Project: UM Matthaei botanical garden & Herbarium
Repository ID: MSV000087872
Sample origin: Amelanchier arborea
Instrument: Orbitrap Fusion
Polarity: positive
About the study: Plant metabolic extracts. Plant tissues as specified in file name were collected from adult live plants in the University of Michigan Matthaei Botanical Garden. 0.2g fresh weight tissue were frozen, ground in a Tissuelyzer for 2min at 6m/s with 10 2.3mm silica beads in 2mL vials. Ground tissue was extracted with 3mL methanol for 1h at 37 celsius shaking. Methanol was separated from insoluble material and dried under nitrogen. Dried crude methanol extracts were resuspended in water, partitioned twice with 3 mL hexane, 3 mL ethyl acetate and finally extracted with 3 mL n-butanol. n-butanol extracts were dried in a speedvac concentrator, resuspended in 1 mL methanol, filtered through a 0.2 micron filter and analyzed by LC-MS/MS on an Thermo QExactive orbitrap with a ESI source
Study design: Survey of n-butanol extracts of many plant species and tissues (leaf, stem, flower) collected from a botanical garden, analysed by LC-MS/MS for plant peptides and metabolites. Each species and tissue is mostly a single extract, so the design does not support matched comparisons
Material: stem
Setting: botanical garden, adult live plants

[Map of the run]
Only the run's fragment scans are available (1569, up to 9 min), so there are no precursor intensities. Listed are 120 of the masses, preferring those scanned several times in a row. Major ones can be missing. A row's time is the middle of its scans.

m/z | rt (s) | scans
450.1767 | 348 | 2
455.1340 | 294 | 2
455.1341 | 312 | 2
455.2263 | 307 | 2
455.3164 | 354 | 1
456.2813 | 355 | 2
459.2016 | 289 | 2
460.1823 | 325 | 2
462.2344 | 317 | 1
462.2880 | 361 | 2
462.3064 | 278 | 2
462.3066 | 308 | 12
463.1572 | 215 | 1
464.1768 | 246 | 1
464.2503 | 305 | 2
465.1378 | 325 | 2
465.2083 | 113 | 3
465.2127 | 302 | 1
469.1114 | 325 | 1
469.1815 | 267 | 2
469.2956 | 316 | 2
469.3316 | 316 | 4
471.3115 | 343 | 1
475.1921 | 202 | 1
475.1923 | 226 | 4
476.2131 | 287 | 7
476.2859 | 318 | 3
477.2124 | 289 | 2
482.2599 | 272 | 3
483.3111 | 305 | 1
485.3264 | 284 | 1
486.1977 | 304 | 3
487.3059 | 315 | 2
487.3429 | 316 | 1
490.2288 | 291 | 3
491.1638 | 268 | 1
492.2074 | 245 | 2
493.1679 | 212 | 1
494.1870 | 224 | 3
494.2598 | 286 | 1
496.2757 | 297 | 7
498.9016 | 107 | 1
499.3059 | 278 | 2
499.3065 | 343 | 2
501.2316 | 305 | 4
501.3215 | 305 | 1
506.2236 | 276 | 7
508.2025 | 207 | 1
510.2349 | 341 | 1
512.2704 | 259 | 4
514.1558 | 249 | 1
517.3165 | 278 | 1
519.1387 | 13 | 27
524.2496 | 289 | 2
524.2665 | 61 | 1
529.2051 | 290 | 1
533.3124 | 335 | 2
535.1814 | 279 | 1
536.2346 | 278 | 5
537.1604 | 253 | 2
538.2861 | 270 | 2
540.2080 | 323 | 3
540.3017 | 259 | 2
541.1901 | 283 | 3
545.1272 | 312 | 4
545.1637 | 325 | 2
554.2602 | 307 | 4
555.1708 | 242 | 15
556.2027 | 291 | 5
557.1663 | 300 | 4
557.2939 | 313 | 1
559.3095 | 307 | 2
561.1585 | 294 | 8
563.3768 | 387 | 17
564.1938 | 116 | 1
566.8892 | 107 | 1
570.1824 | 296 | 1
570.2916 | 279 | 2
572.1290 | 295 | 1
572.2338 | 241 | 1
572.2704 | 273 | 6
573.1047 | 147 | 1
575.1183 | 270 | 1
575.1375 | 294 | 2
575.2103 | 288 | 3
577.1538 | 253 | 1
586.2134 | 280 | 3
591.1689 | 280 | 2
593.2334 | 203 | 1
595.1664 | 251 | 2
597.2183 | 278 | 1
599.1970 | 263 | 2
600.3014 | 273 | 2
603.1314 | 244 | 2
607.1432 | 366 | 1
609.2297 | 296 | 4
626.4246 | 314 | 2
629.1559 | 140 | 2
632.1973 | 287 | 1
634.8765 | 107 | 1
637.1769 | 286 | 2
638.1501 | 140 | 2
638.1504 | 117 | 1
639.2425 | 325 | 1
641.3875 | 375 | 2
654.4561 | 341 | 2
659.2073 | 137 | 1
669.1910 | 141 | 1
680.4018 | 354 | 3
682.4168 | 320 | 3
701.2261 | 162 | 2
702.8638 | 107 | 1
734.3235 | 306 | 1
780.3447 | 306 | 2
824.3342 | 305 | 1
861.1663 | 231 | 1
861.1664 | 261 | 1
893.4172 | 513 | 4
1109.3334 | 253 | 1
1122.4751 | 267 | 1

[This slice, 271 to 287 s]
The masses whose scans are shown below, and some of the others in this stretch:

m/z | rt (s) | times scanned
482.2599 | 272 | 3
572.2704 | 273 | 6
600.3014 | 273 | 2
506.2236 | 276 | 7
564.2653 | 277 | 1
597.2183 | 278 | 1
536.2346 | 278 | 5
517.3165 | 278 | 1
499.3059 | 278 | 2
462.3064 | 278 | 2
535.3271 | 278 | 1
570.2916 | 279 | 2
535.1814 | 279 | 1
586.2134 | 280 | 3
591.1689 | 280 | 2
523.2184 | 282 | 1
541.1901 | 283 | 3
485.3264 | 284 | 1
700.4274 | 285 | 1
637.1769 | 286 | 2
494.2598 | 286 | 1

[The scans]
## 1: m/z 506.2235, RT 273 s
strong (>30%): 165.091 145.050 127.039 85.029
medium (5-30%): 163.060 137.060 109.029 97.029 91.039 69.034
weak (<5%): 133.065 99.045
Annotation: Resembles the [M+NH4]+ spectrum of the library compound (C=CCc1ccc(OC2OC(COC3OC(CO)C(O)C(O)C3O)C(O)C(O)C2O)c(O)c1, m/z 492.2076); the precursor differs by +CH2. Formula C22H32O12, [M+NH4]+. Most simply one more CH2 (methylated form or homolog), position undetermined.
Peak formulas, by exact mass:
  69.034 C4H5O+
  85.029 C4H5O2+
  91.039 C3H7O3+
  97.029 C5H5O2+
  99.045 C5H7O2+
  109.029 C6H5O2+
  127.039 C6H7O3+
  133.065 C9H9O+
  137.060 C8H9O2+
  145.050 C6H9O4+
  163.060 C6H11O5+
  165.091 C10H13O2+

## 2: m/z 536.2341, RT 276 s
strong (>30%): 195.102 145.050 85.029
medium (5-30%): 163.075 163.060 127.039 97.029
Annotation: Tentatively C=CCc1cc(OC)c(OC2OC(COC3OC(CO)C(O)C(O)C3O)C(O)C(O)C2O)c(OC)c1 or a related isomer (C23H34O13, [M+NH4]+).
Peak formulas, by exact mass:
  85.029 C4H5O2+
  97.029 C5H5O2+
  127.039 C6H7O3+
  145.050 C6H9O4+
  163.060 C6H11O5+
  163.075 C10H11O2+
  195.102 C11H15O3+
Possible structures for C23H34O13 [M+NH4]+ (probability):
  C=CCc1cc(OC)c(OC2OC(COC3OC(CO)C(O)C(O)C3O)C(O)C(O)C2O)c(OC)c1: 0.23
  other: 0.77

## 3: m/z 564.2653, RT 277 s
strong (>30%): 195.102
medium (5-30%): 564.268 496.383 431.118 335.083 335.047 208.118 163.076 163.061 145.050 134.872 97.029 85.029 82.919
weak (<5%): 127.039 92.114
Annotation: Ion C25H42NO13+, likely [M+NH4]+ of C25H38O13; structure open.
Peak formulas, by exact mass:
  85.029 C4H5O2+
  97.029 C5H5O2+
  127.039 C6H7O3+
  145.050 C6H9O4+
  163.061 C6H11O5+
  163.076 C10H11O2+
  195.102 C11H15O3+
  208.118 C8H18NO5+
  335.083 C9H19O13+
  564.268 C25H42NO13+ (precursor)

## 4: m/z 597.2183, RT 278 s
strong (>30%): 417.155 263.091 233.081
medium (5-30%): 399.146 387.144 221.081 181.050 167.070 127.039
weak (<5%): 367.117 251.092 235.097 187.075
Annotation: Tentatively COc1cc(C(=O)C2COC(c3cc(OC)c(OC4OC(CO)C(O)C(O)C4O)c(OC)c3)C2CO)cc(OC)c1O or a related isomer (C28H36O14, [M+H]+).
Peak formulas, by exact mass:
  127.039 C6H7O3+
  167.070 C9H11O3+
  181.050 C9H9O4+
  187.075 C12H11O2+
  221.081 C12H13O4+
  233.081 C13H13O4+
  235.097 C13H15O4+
  251.092 C13H15O5+
  263.091 C14H15O5+
  387.144 C21H23O7+
  417.155 C22H25O8+

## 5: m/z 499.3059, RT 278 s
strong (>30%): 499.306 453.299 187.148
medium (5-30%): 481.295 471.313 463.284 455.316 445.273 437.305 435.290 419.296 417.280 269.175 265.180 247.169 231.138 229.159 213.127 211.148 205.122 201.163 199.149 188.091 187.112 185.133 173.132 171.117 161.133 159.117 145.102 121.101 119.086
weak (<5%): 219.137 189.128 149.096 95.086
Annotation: Ion formula C30H43O6+; adduct and structure open.
Peak formulas, by exact mass:
  95.086 C7H11+
  119.086 C9H11+
  121.101 C9H13+
  145.102 C11H13+
  149.096 C10H13O+
  159.117 C12H15+
  161.133 C12H17+
  171.117 C13H15+
  173.132 C13H17+
  185.133 C14H17+
  187.112 C13H15O+
  187.148 C14H19+
  189.128 C13H17O+
  199.149 C15H19+
  201.163 C15H21+
  205.122 C13H17O2+
  211.148 C16H19+
  213.127 C15H17O+
  219.137 C14H19O2+
  229.159 C16H21O+
  231.138 C15H19O2+
  247.169 C16H23O2+
  265.180 C16H25O3+
  269.175 C15H25O4+
  417.280 C29H37O2+
  419.296 C29H39O2+
  435.290 C29H39O3+
  437.305 C29H41O3+
  445.273 C30H37O3+
  453.299 C29H41O4+
  455.316 C29H43O4+
  463.284 C30H39O4+
  471.313 C29H43O5+
  481.295 C30H41O5+
  499.306 C30H43O6+ (precursor)

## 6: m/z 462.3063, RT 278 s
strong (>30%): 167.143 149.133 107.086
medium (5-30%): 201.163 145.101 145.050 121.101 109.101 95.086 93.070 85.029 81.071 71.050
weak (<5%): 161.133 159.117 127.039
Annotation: Ion C23H44NO8+, likely [M+NH4]+ of C23H40O8; structure open.
Peak formulas, by exact mass:
  71.050 C4H7O+
  81.071 C6H9+
  85.029 C4H5O2+
  93.070 C7H9+
  95.086 C7H11+
  107.086 C8H11+
  109.101 C8H13+
  121.101 C9H13+
  127.039 C6H7O3+
  145.050 C6H9O4+
  145.101 C11H13+
  149.133 C11H17+
  159.117 C12H15+
  161.133 C12H17+
  167.143 C11H19O+
  201.163 C15H21+

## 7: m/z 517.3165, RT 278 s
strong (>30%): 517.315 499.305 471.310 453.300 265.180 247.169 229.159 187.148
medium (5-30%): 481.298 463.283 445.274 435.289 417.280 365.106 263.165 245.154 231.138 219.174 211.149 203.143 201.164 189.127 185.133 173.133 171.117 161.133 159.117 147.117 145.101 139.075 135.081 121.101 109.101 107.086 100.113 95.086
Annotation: Ion C30H45O7+, likely [M+H]+ of C30H44O7; structure open.
Peak formulas, by exact mass:
  95.086 C7H11+
  107.086 C8H11+
  109.101 C8H13+
  121.101 C9H13+
  135.081 C9H11O+
  139.075 C8H11O2+
  145.101 C11H13+
  147.117 C11H15+
  159.117 C12H15+
  161.133 C12H17+
  171.117 C13H15+
  173.133 C13H17+
  185.133 C14H17+
  187.148 C14H19+
  189.127 C13H17O+
  201.164 C15H21+
  203.143 C14H19O+
  211.149 C16H19+
  219.174 C15H23O+
  229.159 C16H21O+
  231.138 C15H19O2+
  245.154 C16H21O2+
  247.169 C16H23O2+
  263.165 C16H23O3+
  265.180 C16H25O3+
  417.280 C29H37O2+
  435.289 C29H39O3+
  445.274 C30H37O3+
  453.300 C29H41O4+
  463.283 C30H39O4+
  471.310 C29H43O5+
  499.305 C30H43O6+
  517.315 C30H45O7+ (precursor)

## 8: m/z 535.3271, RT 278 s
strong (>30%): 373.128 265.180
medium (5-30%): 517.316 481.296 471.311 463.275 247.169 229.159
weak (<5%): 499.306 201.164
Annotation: Ion formula probably C30H47O8+. Some main peaks are unassigned, so the spectrum may be mixed.

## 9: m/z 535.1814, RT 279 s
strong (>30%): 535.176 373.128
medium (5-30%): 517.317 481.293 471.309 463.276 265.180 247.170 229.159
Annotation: Ion formula probably C26H31O12+.
Peak formulas, by exact mass:
  229.159 C16H21O+
  247.170 C16H23O2+
  265.180 C16H25O3+
  373.128 C20H21O7+
  535.176 C26H31O12+ (precursor)
Possible structures for C26H30O12 [M+H]+ (probability):
  COc1cc(-c2coc3c(OC)c(OC4OC(CO)C(O)C(O)C4O)c(OC)cc3c2=O)cc(OC)c1C: 0.15
  other: 0.85

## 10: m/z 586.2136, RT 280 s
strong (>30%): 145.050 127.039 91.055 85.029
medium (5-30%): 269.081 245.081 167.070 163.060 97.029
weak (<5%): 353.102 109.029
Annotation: Ion C26H36NO14+, likely [M+NH4]+ of C26H32O14; structure open.
Peak formulas, by exact mass:
  85.029 C4H5O2+
  91.055 C7H7+
  97.029 C5H5O2+
  109.029 C6H5O2+
  127.039 C6H7O3+
  145.050 C6H9O4+
  163.060 C6H11O5+
  167.070 C9H11O3+
  245.081 C14H13O4+
  269.081 C16H13O4+

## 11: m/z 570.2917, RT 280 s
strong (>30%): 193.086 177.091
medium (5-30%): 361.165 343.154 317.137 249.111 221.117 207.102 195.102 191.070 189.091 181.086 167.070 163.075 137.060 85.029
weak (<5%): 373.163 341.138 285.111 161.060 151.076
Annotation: Ion C28H44NO11+, likely [M+NH4]+ of C28H40O11; structure open. This scan alone may not settle the call.
Peak formulas, by exact mass:
  85.029 C4H5O2+
  137.060 C8H9O2+
  151.076 C9H11O2+
  161.060 C10H9O2+
  163.075 C10H11O2+
  167.070 C9H11O3+
  177.091 C11H13O2+
  181.086 C10H13O3+
  189.091 C12H13O2+
  191.070 C11H11O3+
  193.086 C11H13O3+
  195.102 C11H15O3+
  207.102 C12H15O3+
  221.117 C13H17O3+
  317.137 C18H21O5+
  361.165 C20H25O6+

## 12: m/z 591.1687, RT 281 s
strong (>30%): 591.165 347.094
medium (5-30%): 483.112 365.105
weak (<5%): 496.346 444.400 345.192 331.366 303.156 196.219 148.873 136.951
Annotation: Comes out with scan 10, and the two masses fit one molecule, C26H32O14, as [M+NH4]+ there and [M+Na]+ here. The ion is then C26H32NaO14+.
Peak formulas, by exact mass:
  303.156 C16H24NaO4+
  347.094 C12H20NaO10+
  365.105 C12H22NaO11+
  591.165 C26H32NaO14+ (precursor)
Possible structures for C26H32O14 [M+Na]+ (probability):
  O=C(OCc1ccccc1)c1c(O)cccc1OC1OC(COC2OC(CO)C(O)C(O)C2O)C(O)C(O)C1O (in silico): 0.13
  other: 0.87

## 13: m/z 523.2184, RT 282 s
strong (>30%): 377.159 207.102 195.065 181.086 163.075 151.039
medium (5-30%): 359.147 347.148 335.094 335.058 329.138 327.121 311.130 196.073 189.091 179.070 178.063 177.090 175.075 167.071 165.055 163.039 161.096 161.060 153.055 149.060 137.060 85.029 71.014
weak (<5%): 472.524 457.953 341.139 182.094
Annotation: Ion C26H35O11+, likely [M+H]+ of C26H34O11; structure open.
Peak formulas, by exact mass:
  71.014 C3H3O2+
  85.029 C4H5O2+
  137.060 C8H9O2+
  149.060 C9H9O2+
  151.039 C8H7O3+
  153.055 C8H9O3+
  161.060 C10H9O2+
  161.096 C11H13O+
  163.039 C9H7O3+
  163.075 C10H11O2+
  165.055 C9H9O3+
  167.071 C9H11O3+
  175.075 C11H11O2+
  179.070 C10H11O3+
  181.086 C10H13O3+
  189.091 C12H13O2+
  195.065 C10H11O4+
  196.073 C10H12O4+•
  207.102 C12H15O3+
  311.130 C19H19O4+
  327.121 C19H19O5+
  329.138 C19H21O5+
  341.139 C20H21O5+
  347.148 C19H23O6+
  359.147 C20H23O6+
  377.159 C20H25O7+

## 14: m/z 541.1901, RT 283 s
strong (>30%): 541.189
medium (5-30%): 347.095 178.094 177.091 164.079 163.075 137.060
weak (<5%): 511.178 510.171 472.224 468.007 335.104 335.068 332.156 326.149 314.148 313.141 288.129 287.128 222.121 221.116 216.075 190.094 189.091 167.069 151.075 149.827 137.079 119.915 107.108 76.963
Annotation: Elutes with scan 2, and the two masses fit one molecule, C23H34O13, as [M+NH4]+ there and [M+Na]+ here. So this ion is probably C23H34NaO13+.
Peak formulas, by exact mass:
  137.060 C8H9O2+
  151.075 C9H11O2+
  163.075 C10H11O2+
  177.091 C11H13O2+
  189.091 C12H13O2+
  216.075 C11H13NaO3+•
  221.116 C11H18NaO3+
  287.128 C17H19O4+
  313.141 C17H22NaO4+
  314.148 C17H23NaO4+•
  326.149 C18H23NaO4+•
  347.095 C12H20NaO10+
  510.171 C22H31NaO12+•
  511.178 C22H32NaO12+
  541.189 C23H34NaO13+ (precursor)

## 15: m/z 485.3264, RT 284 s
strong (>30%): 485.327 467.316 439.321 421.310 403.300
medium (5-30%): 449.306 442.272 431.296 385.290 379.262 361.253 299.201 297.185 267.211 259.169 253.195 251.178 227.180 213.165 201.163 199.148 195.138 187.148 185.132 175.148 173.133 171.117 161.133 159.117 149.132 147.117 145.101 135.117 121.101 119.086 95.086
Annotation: Ion formula C30H45O5+; adduct and structure open.
Peak formulas, by exact mass:
  95.086 C7H11+
  119.086 C9H11+
  121.101 C9H13+
  135.117 C10H15+
  145.101 C11H13+
  147.117 C11H15+
  149.132 C11H17+
  159.117 C12H15+
  161.133 C12H17+
  171.117 C13H15+
  173.133 C13H17+
  175.148 C13H19+
  185.132 C14H17+
  187.148 C14H19+
  195.138 C12H19O2+
  199.148 C15H19+
  201.163 C15H21+
  213.165 C16H21+
  227.180 C17H23+
  251.178 C19H23+
  253.195 C19H25+
  259.169 C17H23O2+
  267.211 C20H27+
  297.185 C20H25O2+
  299.201 C20H27O2+
  379.262 C26H35O2+
  385.290 C29H37+
  403.300 C29H39O+
  421.310 C29H41O2+
  431.296 C30H39O2+
  439.321 C29H43O3+
  442.272 C27H38O5+•
  449.306 C30H41O3+
  467.316 C30H43O4+
  485.327 C30H45O5+ (precursor)

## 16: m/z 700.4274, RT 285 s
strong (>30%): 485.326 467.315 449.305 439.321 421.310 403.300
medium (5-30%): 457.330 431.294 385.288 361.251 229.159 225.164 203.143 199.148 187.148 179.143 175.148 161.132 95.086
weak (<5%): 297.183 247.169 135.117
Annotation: Ion C36H62NO12+, likely [M+NH4]+ of C36H58O12; structure open. Some main peaks are unassigned, so the spectrum may be mixed.

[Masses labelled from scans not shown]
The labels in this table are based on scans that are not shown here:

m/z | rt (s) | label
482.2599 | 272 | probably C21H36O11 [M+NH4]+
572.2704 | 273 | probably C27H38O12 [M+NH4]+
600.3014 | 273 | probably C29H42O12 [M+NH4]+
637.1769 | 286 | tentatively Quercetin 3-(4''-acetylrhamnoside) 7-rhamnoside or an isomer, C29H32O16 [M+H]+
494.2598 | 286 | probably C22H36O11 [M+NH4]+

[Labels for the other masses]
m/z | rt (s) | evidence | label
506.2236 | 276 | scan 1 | probably C22H32O12 [M+NH4]+
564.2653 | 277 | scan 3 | probably C25H38O13 [M+NH4]+
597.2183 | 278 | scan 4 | tentatively COc1cc(C(=O)C2COC(c3cc(OC)c(OC4OC(CO)C(O)C(O)C4O)c(OC)c3)C2CO)cc(OC)c1O or an isomer, C28H36O14 [M+H]+
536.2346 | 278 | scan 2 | tentatively C=CCc1cc(OC)c(OC2OC(COC3OC(CO)C(O)C(O)C3O)C(O)C(O)C2O)c(OC)c1 or an isomer, C23H34O13 [M+NH4]+
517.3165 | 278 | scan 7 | probably C30H44O7 [M+H]+
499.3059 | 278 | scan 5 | C30H43O6+
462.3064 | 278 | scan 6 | probably C23H40O8 [M+NH4]+
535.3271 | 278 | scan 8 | tentatively C30H47O8+ (the spectrum may be mixed)
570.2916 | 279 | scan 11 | probably C28H40O11 [M+NH4]+
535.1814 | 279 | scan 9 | tentatively C26H31O12+
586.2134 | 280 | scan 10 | probably C26H32O14 [M+NH4]+
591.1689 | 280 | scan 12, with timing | probably [M+Na]+ of the molecule that gives 586.2134 (C26H32O14)
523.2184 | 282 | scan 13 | probably C26H34O11 [M+H]+
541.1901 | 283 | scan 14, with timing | probably [M+Na]+ of the molecule that gives 536.2346 (C23H34O13)
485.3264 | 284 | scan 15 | C30H45O5+
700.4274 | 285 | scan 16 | probably C36H58O12 [M+NH4]+ (the spectrum may be mixed)

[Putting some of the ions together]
- At 278 s, 2 masses probably come from one molecule, tentatively C=CCc1cc(OC)c(OC2OC(COC3OC(CO)C(O)C(O)C3O)C(O)C(O)C2O)c(OC)c1 or an isomer (C23H34O13): 536.2346 [M+NH4]+ and 541.1901 [M+Na]+.
- At 280 s, 2 masses probably come from one molecule, C26H32O14: 586.2134 [M+NH4]+ and 591.1689 [M+Na]+.